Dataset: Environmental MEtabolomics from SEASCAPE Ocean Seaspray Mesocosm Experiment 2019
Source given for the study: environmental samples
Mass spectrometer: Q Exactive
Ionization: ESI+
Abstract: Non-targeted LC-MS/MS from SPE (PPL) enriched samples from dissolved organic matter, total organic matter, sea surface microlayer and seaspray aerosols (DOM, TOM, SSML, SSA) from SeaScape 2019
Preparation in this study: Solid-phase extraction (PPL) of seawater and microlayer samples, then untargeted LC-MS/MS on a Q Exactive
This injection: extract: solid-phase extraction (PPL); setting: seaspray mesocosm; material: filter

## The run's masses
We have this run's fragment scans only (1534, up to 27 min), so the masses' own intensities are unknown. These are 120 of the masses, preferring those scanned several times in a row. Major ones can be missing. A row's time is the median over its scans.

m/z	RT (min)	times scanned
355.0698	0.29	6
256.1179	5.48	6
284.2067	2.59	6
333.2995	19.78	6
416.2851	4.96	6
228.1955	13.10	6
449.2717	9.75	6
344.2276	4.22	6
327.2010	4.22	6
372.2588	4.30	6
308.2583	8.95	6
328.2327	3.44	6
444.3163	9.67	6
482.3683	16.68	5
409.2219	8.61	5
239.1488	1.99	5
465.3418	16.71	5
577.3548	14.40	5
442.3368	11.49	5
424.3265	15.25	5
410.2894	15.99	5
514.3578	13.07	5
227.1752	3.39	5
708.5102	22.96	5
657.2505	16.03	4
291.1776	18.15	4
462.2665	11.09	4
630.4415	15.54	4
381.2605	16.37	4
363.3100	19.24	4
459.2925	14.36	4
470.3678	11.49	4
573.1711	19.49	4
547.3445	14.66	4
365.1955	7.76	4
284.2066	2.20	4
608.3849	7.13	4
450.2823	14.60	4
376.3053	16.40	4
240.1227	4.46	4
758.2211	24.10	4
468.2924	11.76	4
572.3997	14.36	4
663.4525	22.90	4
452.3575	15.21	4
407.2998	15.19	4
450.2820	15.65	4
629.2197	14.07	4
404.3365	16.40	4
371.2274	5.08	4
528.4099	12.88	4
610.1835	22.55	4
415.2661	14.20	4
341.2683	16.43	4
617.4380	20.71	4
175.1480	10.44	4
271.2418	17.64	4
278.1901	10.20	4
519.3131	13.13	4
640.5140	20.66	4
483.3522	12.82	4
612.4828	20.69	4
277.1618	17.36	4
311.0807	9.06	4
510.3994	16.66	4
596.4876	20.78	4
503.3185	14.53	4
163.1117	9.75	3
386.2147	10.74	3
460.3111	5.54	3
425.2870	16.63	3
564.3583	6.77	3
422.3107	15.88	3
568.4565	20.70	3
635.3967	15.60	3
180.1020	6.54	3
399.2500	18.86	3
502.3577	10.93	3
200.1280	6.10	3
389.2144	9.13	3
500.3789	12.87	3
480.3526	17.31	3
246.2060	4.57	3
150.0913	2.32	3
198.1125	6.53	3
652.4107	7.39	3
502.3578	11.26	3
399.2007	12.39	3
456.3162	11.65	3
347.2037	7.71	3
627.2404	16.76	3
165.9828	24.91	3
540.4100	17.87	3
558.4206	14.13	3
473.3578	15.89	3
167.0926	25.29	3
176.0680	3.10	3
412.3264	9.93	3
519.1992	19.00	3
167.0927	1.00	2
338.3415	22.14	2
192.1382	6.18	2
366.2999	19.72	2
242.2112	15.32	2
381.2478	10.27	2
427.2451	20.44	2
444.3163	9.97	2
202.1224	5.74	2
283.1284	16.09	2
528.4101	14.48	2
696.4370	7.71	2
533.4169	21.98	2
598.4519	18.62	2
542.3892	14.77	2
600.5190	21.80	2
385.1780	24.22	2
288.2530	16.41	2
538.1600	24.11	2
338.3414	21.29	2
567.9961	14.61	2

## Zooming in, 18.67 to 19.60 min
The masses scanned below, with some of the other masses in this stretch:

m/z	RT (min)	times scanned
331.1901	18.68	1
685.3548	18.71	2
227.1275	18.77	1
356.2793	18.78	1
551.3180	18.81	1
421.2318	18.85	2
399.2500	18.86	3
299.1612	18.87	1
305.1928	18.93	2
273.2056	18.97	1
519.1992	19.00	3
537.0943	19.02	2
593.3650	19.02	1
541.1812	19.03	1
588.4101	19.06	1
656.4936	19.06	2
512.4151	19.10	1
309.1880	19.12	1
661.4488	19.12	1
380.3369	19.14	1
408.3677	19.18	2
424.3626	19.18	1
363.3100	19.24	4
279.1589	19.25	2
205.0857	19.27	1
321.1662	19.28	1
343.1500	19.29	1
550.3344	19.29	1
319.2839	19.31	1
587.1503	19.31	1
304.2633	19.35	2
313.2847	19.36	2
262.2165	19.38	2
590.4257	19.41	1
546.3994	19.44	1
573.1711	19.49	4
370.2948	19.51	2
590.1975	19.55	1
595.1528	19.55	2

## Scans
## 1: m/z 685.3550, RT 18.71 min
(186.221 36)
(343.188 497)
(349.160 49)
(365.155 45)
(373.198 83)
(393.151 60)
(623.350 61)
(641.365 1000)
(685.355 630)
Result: Likely formula C36H54O11 ([M+Na]+, ion C36H54NaO11+). Estimated probability 0.93.
Assigned peaks: 343.188 = C19H28NaO4+; 373.198 = C20H30NaO5+; 393.151 = C18H26NaO8+; 641.365 = C35H54NaO9+ (CO2 lost); 685.355 = C36H54NaO11+ (precursor)

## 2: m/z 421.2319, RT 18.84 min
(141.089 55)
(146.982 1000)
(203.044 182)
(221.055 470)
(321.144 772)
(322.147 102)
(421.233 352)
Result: Likely formula C18H39O7P ([M+Na]+, ion C18H39NaO7P+). Estimated probability 1.00.
Ranked candidates for C18H39O7P [M+Na]+: Tri(butoxyethyl)phosphate, CCCCOCCOP(=O)(OCCOCCCC)OCCOCCCC 0.17; other 0.83
Assigned peaks: 141.089 = C6H14NaO2+; 146.982 = C2H5NaO4P+; 203.044 = C6H13NaO4P+; 221.055 = C6H15NaO5P+; 321.144 = C12H27NaO6P+; 421.233 = C18H39NaO7P+ (precursor)

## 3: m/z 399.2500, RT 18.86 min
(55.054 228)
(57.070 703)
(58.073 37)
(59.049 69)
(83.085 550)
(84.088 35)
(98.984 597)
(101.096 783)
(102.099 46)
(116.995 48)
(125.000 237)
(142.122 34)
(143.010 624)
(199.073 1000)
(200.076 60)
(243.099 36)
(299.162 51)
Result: Comes out with scan 2, and together they fit one molecule, C18H39O7P, as [M+Na]+ there and [M+H]+ here. Putatively Tri(butoxyethyl)phosphate (C18H39O7P, [M+H]+): CCCCOCCOP(=O)(OCCOCCCC)OCCOCCCC. Class: Organic acids and derivatives / Organic phosphoric acids and derivatives.
Assigned peaks: 55.054 = C4H7+; 57.070 = C4H9+; 59.049 = C3H7O+; 83.085 = C6H11+; 98.984 = H4O4P+; 101.096 = C6H13O+; 125.000 = C2H6O4P+; 143.010 = C2H8O5P+; 199.073 = C6H16O5P+; 243.099 = C8H20O6P+

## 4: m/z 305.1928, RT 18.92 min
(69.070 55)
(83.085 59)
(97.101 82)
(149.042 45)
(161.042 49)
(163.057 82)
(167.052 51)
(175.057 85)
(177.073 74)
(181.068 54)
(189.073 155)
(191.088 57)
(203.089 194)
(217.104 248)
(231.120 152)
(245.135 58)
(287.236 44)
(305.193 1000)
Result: Tentative composition C19H29OS+. Estimated probability 0.82.
Assigned peaks: 69.070 = C5H9+; 83.085 = C6H11+; 97.101 = C7H13+; 149.042 = C9H9S+; 161.042 = C10H9S+; 163.057 = C10H11S+; 167.052 = C9H11OS+; 175.057 = C11H11S+; 177.073 = C11H13S+; 181.068 = C10H13OS+; 189.073 = C12H13S+; 191.088 = C12H15S+; 203.089 = C13H15S+; 217.104 = C14H17S+ (C5H12O lost); 231.120 = C15H19S+ (C4H10O lost); 245.135 = C16H21S+ (C3H8O lost); 305.193 = C19H29OS+ (precursor)

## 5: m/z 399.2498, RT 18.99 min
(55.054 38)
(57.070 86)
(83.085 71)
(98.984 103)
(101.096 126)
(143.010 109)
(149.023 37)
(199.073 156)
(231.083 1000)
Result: Appears at about the same time as scan 2, and together they fit one molecule, C18H39O7P, as [M+Na]+ there and [M+H]+ here. [M+H]+ of C18H39O7P, probably Tri(butoxyethyl)phosphate, CCCCOCCOP(=O)(OCCOCCCC)OCCOCCCC. Much of the strong signal is not assigned to this ion.

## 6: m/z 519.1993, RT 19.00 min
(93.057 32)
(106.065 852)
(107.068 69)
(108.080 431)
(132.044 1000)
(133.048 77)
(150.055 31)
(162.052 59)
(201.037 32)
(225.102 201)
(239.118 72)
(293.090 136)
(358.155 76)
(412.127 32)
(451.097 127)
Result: Likely formula C29H25F3N4O2 ([M+H]+, ion C29H26F3N4O2+). Estimated probability 0.85.
Assigned peaks: 106.065 = C7H8N+; 108.080 = C7H10N+; 132.044 = C8H6NO+; 162.052 = C7H7F3N+; 293.090 = C15H12F3N2O+; 358.155 = C22H20N3O2+

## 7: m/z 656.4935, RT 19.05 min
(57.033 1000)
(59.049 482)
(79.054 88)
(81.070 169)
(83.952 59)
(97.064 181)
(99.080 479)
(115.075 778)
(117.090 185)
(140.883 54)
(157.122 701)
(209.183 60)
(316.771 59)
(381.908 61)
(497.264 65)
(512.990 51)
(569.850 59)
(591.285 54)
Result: Likely formula C33H66O11 ([M+NH4]+, ion C33H70NO11+). Estimated probability 0.94. Likely class: Organooxygen compounds.
Ranked candidates for C33H66O11 [M+NH4]+: C=CCOCC(C)OCC(C)OCC(C)OCC(C)OCC(C)OCC(C)OCC(C)OCC(C)OCC(C)OCC(C)O (in silico) 0.10; C=CCOC(C)COC(C)COC(C)COC(C)COC(C)COC(C)COC(C)COC(C)COC(C)COC(C)CO (in silico) 0.08; CCC(C)(C)C(=O)OCC(C)OCC(C)OCC(C)OCC(C)OCC(C)OCC(C)OCC(C)OCC(C)OCC(C)O 0.03; C=CCOCCCOCCCOCCCOCCCOCCCOCCCOCCCOCCCOCCCOCC(C)O 0.03; other 0.76
Assigned peaks: 57.033 = C3H5O+; 59.049 = C3H7O+; 79.054 = C6H7+; 81.070 = C6H9+; 97.064 = C6H9O+; 99.080 = C6H11O+; 115.075 = C6H11O2+; 117.090 = C6H13O2+; 157.122 = C9H17O2+

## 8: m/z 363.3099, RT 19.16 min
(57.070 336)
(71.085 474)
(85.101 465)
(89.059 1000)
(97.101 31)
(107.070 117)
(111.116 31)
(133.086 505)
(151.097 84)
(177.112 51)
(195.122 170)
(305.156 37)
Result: 3,6,9,12-Tetraoxatetracosan-1-ol, C20H42O5, [M+H]+, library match (level 2). SMILES CCCCCCCCCCCCOCCOCCOCCOCCO Branching and double-bond position are not determined by this spectrum.
Assigned peaks: 57.070 = C4H9+; 71.085 = C5H11+; 85.101 = C6H13+; 97.101 = C7H13+; 107.070 = C4H11O3+; 111.116 = C8H15+; 151.097 = C6H15O4+; 195.122 = C8H19O5+

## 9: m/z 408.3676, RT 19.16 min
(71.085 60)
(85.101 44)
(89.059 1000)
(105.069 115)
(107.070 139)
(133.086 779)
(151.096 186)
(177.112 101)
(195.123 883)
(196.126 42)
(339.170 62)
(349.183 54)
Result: [M+NH4]+ of C22H46O5; a weak lead is 2-[2-[2-(2-tetradecoxyethoxy)ethoxy]ethoxy]ethanol, CCCCCCCCCCCCCCOCCOCCOCCOCCO or something close to it. Estimated probability 0.63. Likely class: Organooxygen compounds.
Assigned peaks: 71.085 = C5H11+; 85.101 = C6H13+; 105.069 = C8H9+; 107.070 = C4H11O3+; 151.096 = C6H15O4+; 195.123 = C8H19O5+

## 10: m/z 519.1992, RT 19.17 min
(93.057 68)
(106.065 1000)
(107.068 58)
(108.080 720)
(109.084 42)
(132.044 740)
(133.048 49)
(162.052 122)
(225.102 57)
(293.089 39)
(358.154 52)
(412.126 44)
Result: Likely formula C29H25F3N4O2 ([M+H]+, ion C29H26F3N4O2+). Estimated probability 0.86.
Assigned peaks: 106.065 = C7H8N+; 108.080 = C7H10N+; 132.044 = C8H6NO+; 162.052 = C7H7F3N+; 225.102 = C14H13N2O+; 358.154 = C22H20N3O2+

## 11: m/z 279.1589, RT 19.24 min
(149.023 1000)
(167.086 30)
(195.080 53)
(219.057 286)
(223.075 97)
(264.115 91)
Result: Likely formula C16H22O4 ([M+H]+, ion C16H23O4+). Estimated probability 0.92. Likely class: Benzene and substituted derivatives.
Assigned peaks: 149.023 = C8H5O3+; 195.080 = C14H11O+

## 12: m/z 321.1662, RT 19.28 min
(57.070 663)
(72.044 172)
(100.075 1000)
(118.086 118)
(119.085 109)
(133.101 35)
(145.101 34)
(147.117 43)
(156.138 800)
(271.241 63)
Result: Tentative composition C16H26NaO5+. This spectrum alone may not be enough to confirm it. Much of the strong signal is not assigned to this ion.

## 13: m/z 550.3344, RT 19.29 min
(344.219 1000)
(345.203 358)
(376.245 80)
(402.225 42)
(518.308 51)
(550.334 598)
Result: Likely formula C28H49NO8 ([M+Na]+, ion C28H49NNaO8+). Estimated probability 0.76.
Assigned peaks: 344.219 = C19H31NNaO3+; 345.203 = C19H30NaO4+; 376.245 = C20H35NNaO4+; 402.225 = C21H33NNaO5+; 518.308 = C27H45NNaO7+ (CH4O lost); 550.334 = C28H49NNaO8+ (precursor)

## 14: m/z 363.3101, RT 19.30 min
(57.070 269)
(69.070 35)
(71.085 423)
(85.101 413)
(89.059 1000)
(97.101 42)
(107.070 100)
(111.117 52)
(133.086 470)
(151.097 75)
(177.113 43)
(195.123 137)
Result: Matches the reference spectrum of 3,6,9,12-Tetraoxatetracosan-1-ol. Formula C20H42O5, ion [M+H]+, structure CCCCCCCCCCCCOCCOCCOCCOCCO. Branching and double-bond position are not determined by this spectrum.
Assigned peaks: 57.070 = C4H9+; 69.070 = C5H9+; 71.085 = C5H11+; 85.101 = C6H13+; 97.101 = C7H13+; 107.070 = C4H11O3+; 111.117 = C8H15+; 151.097 = C6H15O4+; 195.123 = C8H19O5+

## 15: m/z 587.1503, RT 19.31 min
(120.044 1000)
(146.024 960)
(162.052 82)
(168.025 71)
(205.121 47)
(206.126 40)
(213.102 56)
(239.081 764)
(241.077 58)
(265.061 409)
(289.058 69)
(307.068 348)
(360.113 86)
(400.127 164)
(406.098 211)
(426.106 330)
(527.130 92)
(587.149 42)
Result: Ranked ion formulas (unconfirmed): C27H27N2O13+, score 0.30.

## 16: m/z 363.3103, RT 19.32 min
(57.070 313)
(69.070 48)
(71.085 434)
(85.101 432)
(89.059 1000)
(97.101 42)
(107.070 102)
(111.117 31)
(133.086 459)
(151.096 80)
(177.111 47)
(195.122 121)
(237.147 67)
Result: C20H42O5, [M+H]+: 3,6,9,12-Tetraoxatetracosan-1-ol or an isomer (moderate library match). CCCCCCCCCCCCOCCOCCOCCOCCO Chain, branch and double-bond positions are not determined.
Assigned peaks: 57.070 = C4H9+; 69.070 = C5H9+; 71.085 = C5H11+; 85.101 = C6H13+; 97.101 = C7H13+; 107.070 = C4H11O3+; 111.117 = C8H15+; 151.096 = C6H15O4+; 195.122 = C8H19O5+

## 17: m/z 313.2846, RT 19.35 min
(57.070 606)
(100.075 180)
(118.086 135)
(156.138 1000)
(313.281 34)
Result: Likely formula C18H36N2O2 ([M+H]+, ion C18H37N2O2+). Estimated probability 0.97.
Ranked candidates for C18H36N2O2 [M+H]+: N,N,N',N'-tetrabutyloxamide, CCCCN(CCCC)C(=O)C(=O)N(CCCC)CCCC 0.10; N,N,N',N'-tetrakis(2-methylpropyl)oxamide, CC(C)CN(CC(C)C)C(=O)C(=O)N(CC(C)C)CC(C)C 0.07; other 0.83
Assigned peaks: 57.070 = C4H9+; 100.075 = C5H10NO+; 118.086 = C5H12NO2+; 156.138 = C9H18NO+; 313.281 = C18H37N2O2+ (precursor)

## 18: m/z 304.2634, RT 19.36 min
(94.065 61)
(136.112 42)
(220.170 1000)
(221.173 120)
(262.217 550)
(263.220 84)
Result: Likely formula C20H33NO ([M+H]+, ion C20H34NO+). Estimated probability 0.99. Likely class: Benzene and substituted derivatives.
Ranked candidates for C20H33NO [M+H]+: CCCCCCCC(=O)Nc1c(C(C)C)cccc1C(C)C (in silico) 0.16; other 0.84
Assigned peaks: 94.065 = C6H8N+; 136.112 = C9H14N+; 220.170 = C14H22NO+ (C6H12 lost); 262.217 = C17H28NO+ (C3H6 lost)

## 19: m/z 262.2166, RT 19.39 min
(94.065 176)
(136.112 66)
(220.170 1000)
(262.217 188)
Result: Likely formula C17H27NO ([M+H]+, ion C17H28NO+). Estimated probability 1.00.
Ranked candidates for C17H27NO [M+H]+: N-(4-propan-2-ylphenyl)octanamide, CCCCCCCC(=O)Nc1ccc(C(C)C)cc1 0.34; N-(2-propan-2-ylphenyl)octanamide, CCCCCCCC(=O)Nc1ccccc1C(C)C 0.05; other 0.61
Assigned peaks: 94.065 = C6H8N+; 136.112 = C9H14N+; 220.170 = C14H22NO+ (C3H6 lost); 262.217 = C17H28NO+ (precursor)

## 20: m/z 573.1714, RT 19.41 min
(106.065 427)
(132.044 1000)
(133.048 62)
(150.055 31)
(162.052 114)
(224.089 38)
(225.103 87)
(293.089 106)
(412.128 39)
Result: [M+H]+ of C29H22F6N4O2; best candidate, uncertain: O=C(Nc1ccc(Cc2ccc(NC(=O)Nc3ccccc3C(F)(F)F)cc2)cc1)Nc1ccccc1C(F)(F)F. Estimated probability 0.55. Likely class: Benzene and substituted derivatives.
Ranked candidates for C29H22F6N4O2 [M+H]+: O=C(Nc1ccc(Cc2ccc(NC(=O)Nc3ccccc3C(F)(F)F)cc2)cc1)Nc1ccccc1C(F)(F)F 0.55; O=C(Nc1ccc(Cc2ccc(NC(=O)Nc3cccc(C(F)(F)F)c3)cc2)cc1)Nc1cccc(C(F)(F)F)c1 0.11; other 0.34
Assigned peaks: 106.065 = C7H8N+; 132.044 = C8H6NO+; 162.052 = C7H7F3N+; 225.103 = C11H14FN2O2+; 293.089 = C15H12F3N2O+

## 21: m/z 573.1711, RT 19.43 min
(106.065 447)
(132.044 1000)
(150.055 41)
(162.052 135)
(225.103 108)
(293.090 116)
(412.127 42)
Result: [M+H]+ of C29H22F6N4O2; best candidate, uncertain: O=C(Nc1ccc(Cc2ccc(NC(=O)Nc3ccccc3C(F)(F)F)cc2)cc1)Nc1ccccc1C(F)(F)F. Estimated probability 0.55. Likely class: Benzene and substituted derivatives.
Ranked candidates for C29H22F6N4O2 [M+H]+: O=C(Nc1ccc(Cc2ccc(NC(=O)Nc3ccccc3C(F)(F)F)cc2)cc1)Nc1ccccc1C(F)(F)F 0.55; O=C(Nc1ccc(Cc2ccc(NC(=O)Nc3cccc(C(F)(F)F)c3)cc2)cc1)Nc1cccc(C(F)(F)F)c1 0.11; other 0.34
Assigned peaks: 106.065 = C7H8N+; 132.044 = C8H6NO+; 150.055 = C8H8NO2+; 162.052 = C7H7F3N+; 293.090 = C15H12F3N2O+; 412.127 = C22H17F3N3O2+

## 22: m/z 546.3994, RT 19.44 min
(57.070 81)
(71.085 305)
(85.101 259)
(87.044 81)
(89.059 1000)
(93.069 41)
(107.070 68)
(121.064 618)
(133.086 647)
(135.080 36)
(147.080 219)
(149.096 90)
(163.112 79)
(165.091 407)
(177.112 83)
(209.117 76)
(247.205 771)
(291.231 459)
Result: Likely formula C29H52O8 ([M+NH4]+, ion C29H56NO8+). Estimated probability 0.98.
Ranked candidates for C29H52O8 [M+NH4]+: CCCCCCCCCc1ccc(OCCOCCOCCOCCOCCOCCOCCO)cc1 0.49; CCCCCCC(C)(C)c1ccc(OCCOCCOCCOCCOCCOCCOCCO)cc1 0.06; CCC(C)CCC(CC)c1ccc(OCCOCCOCCOCCOCCOCCOCCO)cc1 0.05; CC(C)CCCCCCc1ccc(OCCOCCOCCOCCOCCOCCOCCO)cc1 0.03; other 0.37
Assigned peaks: 57.070 = C4H9+; 71.085 = C5H11+; 85.101 = C6H13+; 87.044 = C4H7O2+; 93.069 = C7H9+; 107.070 = C4H11O3+; 121.064 = C8H9O+; 147.080 = C10H11O+; 149.096 = C10H13O+; 163.112 = C11H15O+; 165.091 = C10H13O2+; 209.117 = C12H17O3+; 247.205 = C17H27O+; 291.231 = C19H31O2+

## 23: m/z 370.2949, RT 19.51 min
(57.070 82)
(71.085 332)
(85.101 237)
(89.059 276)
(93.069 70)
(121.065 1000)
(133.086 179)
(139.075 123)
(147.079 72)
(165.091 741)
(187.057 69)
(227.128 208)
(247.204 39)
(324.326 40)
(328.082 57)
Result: Likely formula C21H36O4 ([M+NH4]+, ion C21H40NO4+). Estimated probability 0.95. Likely class: Phenol ethers.
Ranked candidates for C21H36O4 [M+NH4]+: CCCCCCC(C)(C)c1ccc(OCCOCCOCCO)cc1 0.29; other 0.71
Assigned peaks: 57.070 = C4H9+; 71.085 = C5H11+; 85.101 = C6H13+; 93.069 = C7H9+; 121.065 = C8H9O+; 139.075 = C8H11O2+; 147.079 = C10H11O+; 165.091 = C10H13O2+; 227.128 = C12H19O4+

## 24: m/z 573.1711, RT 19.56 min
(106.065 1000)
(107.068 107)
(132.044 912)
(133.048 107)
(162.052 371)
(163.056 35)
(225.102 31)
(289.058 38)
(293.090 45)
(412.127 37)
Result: [M+H]+ of C29H22F6N4O2; best candidate, uncertain: O=C(Nc1ccc(Cc2ccc(NC(=O)Nc3ccccc3C(F)(F)F)cc2)cc1)Nc1ccccc1C(F)(F)F. Estimated probability 0.56. Likely class: Benzene and substituted derivatives.
Ranked candidates for C29H22F6N4O2 [M+H]+: O=C(Nc1ccc(Cc2ccc(NC(=O)Nc3ccccc3C(F)(F)F)cc2)cc1)Nc1ccccc1C(F)(F)F 0.56; O=C(Nc1ccc(Cc2ccc(NC(=O)Nc3cccc(C(F)(F)F)c3)cc2)cc1)Nc1cccc(C(F)(F)F)c1 0.11; other 0.33
Assigned peaks: 106.065 = C7H8N+; 132.044 = C8H6NO+; 162.052 = C7H7F3N+; 293.090 = C15H12F3N2O+

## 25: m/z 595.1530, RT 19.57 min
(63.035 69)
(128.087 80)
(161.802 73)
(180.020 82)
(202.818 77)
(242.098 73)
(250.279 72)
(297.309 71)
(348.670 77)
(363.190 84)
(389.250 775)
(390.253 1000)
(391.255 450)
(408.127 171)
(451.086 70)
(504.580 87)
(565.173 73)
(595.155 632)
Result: Appears at about the same time as scan 20, and together they fit one molecule, C29H22F6N4O2, as [M+H]+ there and [M+Na]+ here. The ion is then C29H22F6N4NaO2+.

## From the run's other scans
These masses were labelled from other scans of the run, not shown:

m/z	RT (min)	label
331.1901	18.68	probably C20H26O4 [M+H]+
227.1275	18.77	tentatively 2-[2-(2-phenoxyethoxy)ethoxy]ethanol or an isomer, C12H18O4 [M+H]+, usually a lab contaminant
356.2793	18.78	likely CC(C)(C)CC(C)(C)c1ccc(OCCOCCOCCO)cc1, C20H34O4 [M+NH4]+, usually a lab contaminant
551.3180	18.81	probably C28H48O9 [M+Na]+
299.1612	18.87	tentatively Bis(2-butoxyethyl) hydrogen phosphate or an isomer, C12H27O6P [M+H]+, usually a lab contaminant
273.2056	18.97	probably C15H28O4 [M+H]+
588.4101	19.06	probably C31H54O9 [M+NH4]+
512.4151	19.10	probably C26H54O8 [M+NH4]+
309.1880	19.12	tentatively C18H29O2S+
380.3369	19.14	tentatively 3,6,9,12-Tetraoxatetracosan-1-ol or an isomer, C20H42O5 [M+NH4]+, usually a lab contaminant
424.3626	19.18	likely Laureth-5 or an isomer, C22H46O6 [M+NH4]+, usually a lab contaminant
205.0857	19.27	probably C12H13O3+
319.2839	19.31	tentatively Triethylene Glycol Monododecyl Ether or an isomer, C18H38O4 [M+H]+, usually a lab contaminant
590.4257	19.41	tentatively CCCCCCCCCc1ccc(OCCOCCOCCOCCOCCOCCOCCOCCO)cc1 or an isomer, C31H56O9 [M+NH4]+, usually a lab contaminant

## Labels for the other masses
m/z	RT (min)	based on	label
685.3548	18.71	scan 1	probably C36H54O11 [M+Na]+
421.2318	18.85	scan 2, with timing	probably [M+Na]+ of the molecule that gives 399.2500 (putatively Tri(butoxyethyl)phosphate), usually a lab contaminant
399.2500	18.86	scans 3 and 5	putatively Tri(butoxyethyl)phosphate, C18H39O7P [M+H]+, usually a lab contaminant
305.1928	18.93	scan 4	tentatively C19H29OS+
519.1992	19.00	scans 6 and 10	probably C29H25F3N4O2 [M+H]+
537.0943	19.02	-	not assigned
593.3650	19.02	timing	probably [M+Na]+ of the molecule that gives 588.4101 (C31H54O9)
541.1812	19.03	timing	probably [M+Na]+ of the molecule that gives 519.1992 (C29H25F3N4O2)
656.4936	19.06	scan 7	probably C33H66O11 [M+NH4]+
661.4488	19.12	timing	probably [M+Na]+ of the molecule that gives 656.4936 (C33H66O11)
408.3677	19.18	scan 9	tentatively 2-[2-[2-(2-tetradecoxyethoxy)ethoxy]ethoxy]ethanol or an isomer, C22H46O5 [M+NH4]+, usually a lab contaminant
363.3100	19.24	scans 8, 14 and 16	putatively 3,6,9,12-Tetraoxatetracosan-1-ol or an isomer, C20H42O5 [M+H]+, usually a lab contaminant
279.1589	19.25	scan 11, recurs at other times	probably C16H22O4 [M+H]+ (perhaps background, or a peak's tail)
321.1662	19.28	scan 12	tentatively C16H26NaO5+ (the spectrum may be mixed)
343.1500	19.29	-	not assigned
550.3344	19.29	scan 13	probably C28H49NO8 [M+Na]+
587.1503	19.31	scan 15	not assigned
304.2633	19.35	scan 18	probably C20H33NO [M+H]+
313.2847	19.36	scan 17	probably C18H36N2O2 [M+H]+
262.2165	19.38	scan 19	probably C17H27NO [M+H]+
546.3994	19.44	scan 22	probably C29H52O8 [M+NH4]+
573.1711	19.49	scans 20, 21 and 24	tentatively O=C(Nc1ccc(Cc2ccc(NC(=O)Nc3ccccc3C(F)(F)F)cc2)cc1)Nc1ccccc1C(F)(F)F, C29H22F6N4O2 [M+H]+
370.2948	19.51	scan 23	probably C21H36O4 [M+NH4]+
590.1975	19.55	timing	probably [M+NH4]+ of the molecule that gives 573.1711 (C29H22F6N4O2)
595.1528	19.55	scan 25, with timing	probably [M+Na]+ of the molecule that gives 573.1711 (C29H22F6N4O2)

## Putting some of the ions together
- At 18.86 min, 2 masses probably come from one molecule, putatively Tri(butoxyethyl)phosphate (C18H39O7P), usually a lab contaminant: 399.2500 [M+H]+ and 421.2318 [M+Na]+.
- At 19.00 min, 2 masses probably come from one molecule, C29H25F3N4O2: 519.1992 [M+H]+ and 541.1812 [M+Na]+.
- At 19.06 min, 2 masses probably come from one molecule, C31H54O9: 588.4101 [M+NH4]+ and 593.3650 [M+Na]+.
- At 19.06 min, 2 masses probably come from one molecule, C33H66O11: 656.4936 [M+NH4]+ and 661.4488 [M+Na]+.
- At 19.49 min, 3 masses probably come from one molecule, tentatively O=C(Nc1ccc(Cc2ccc(NC(=O)Nc3ccccc3C(F)(F)F)cc2)cc1)Nc1ccccc1C(F)(F)F (C29H22F6N4O2): 573.1711 [M+H]+, 595.1528 [M+Na]+ and 590.1975 [M+NH4]+.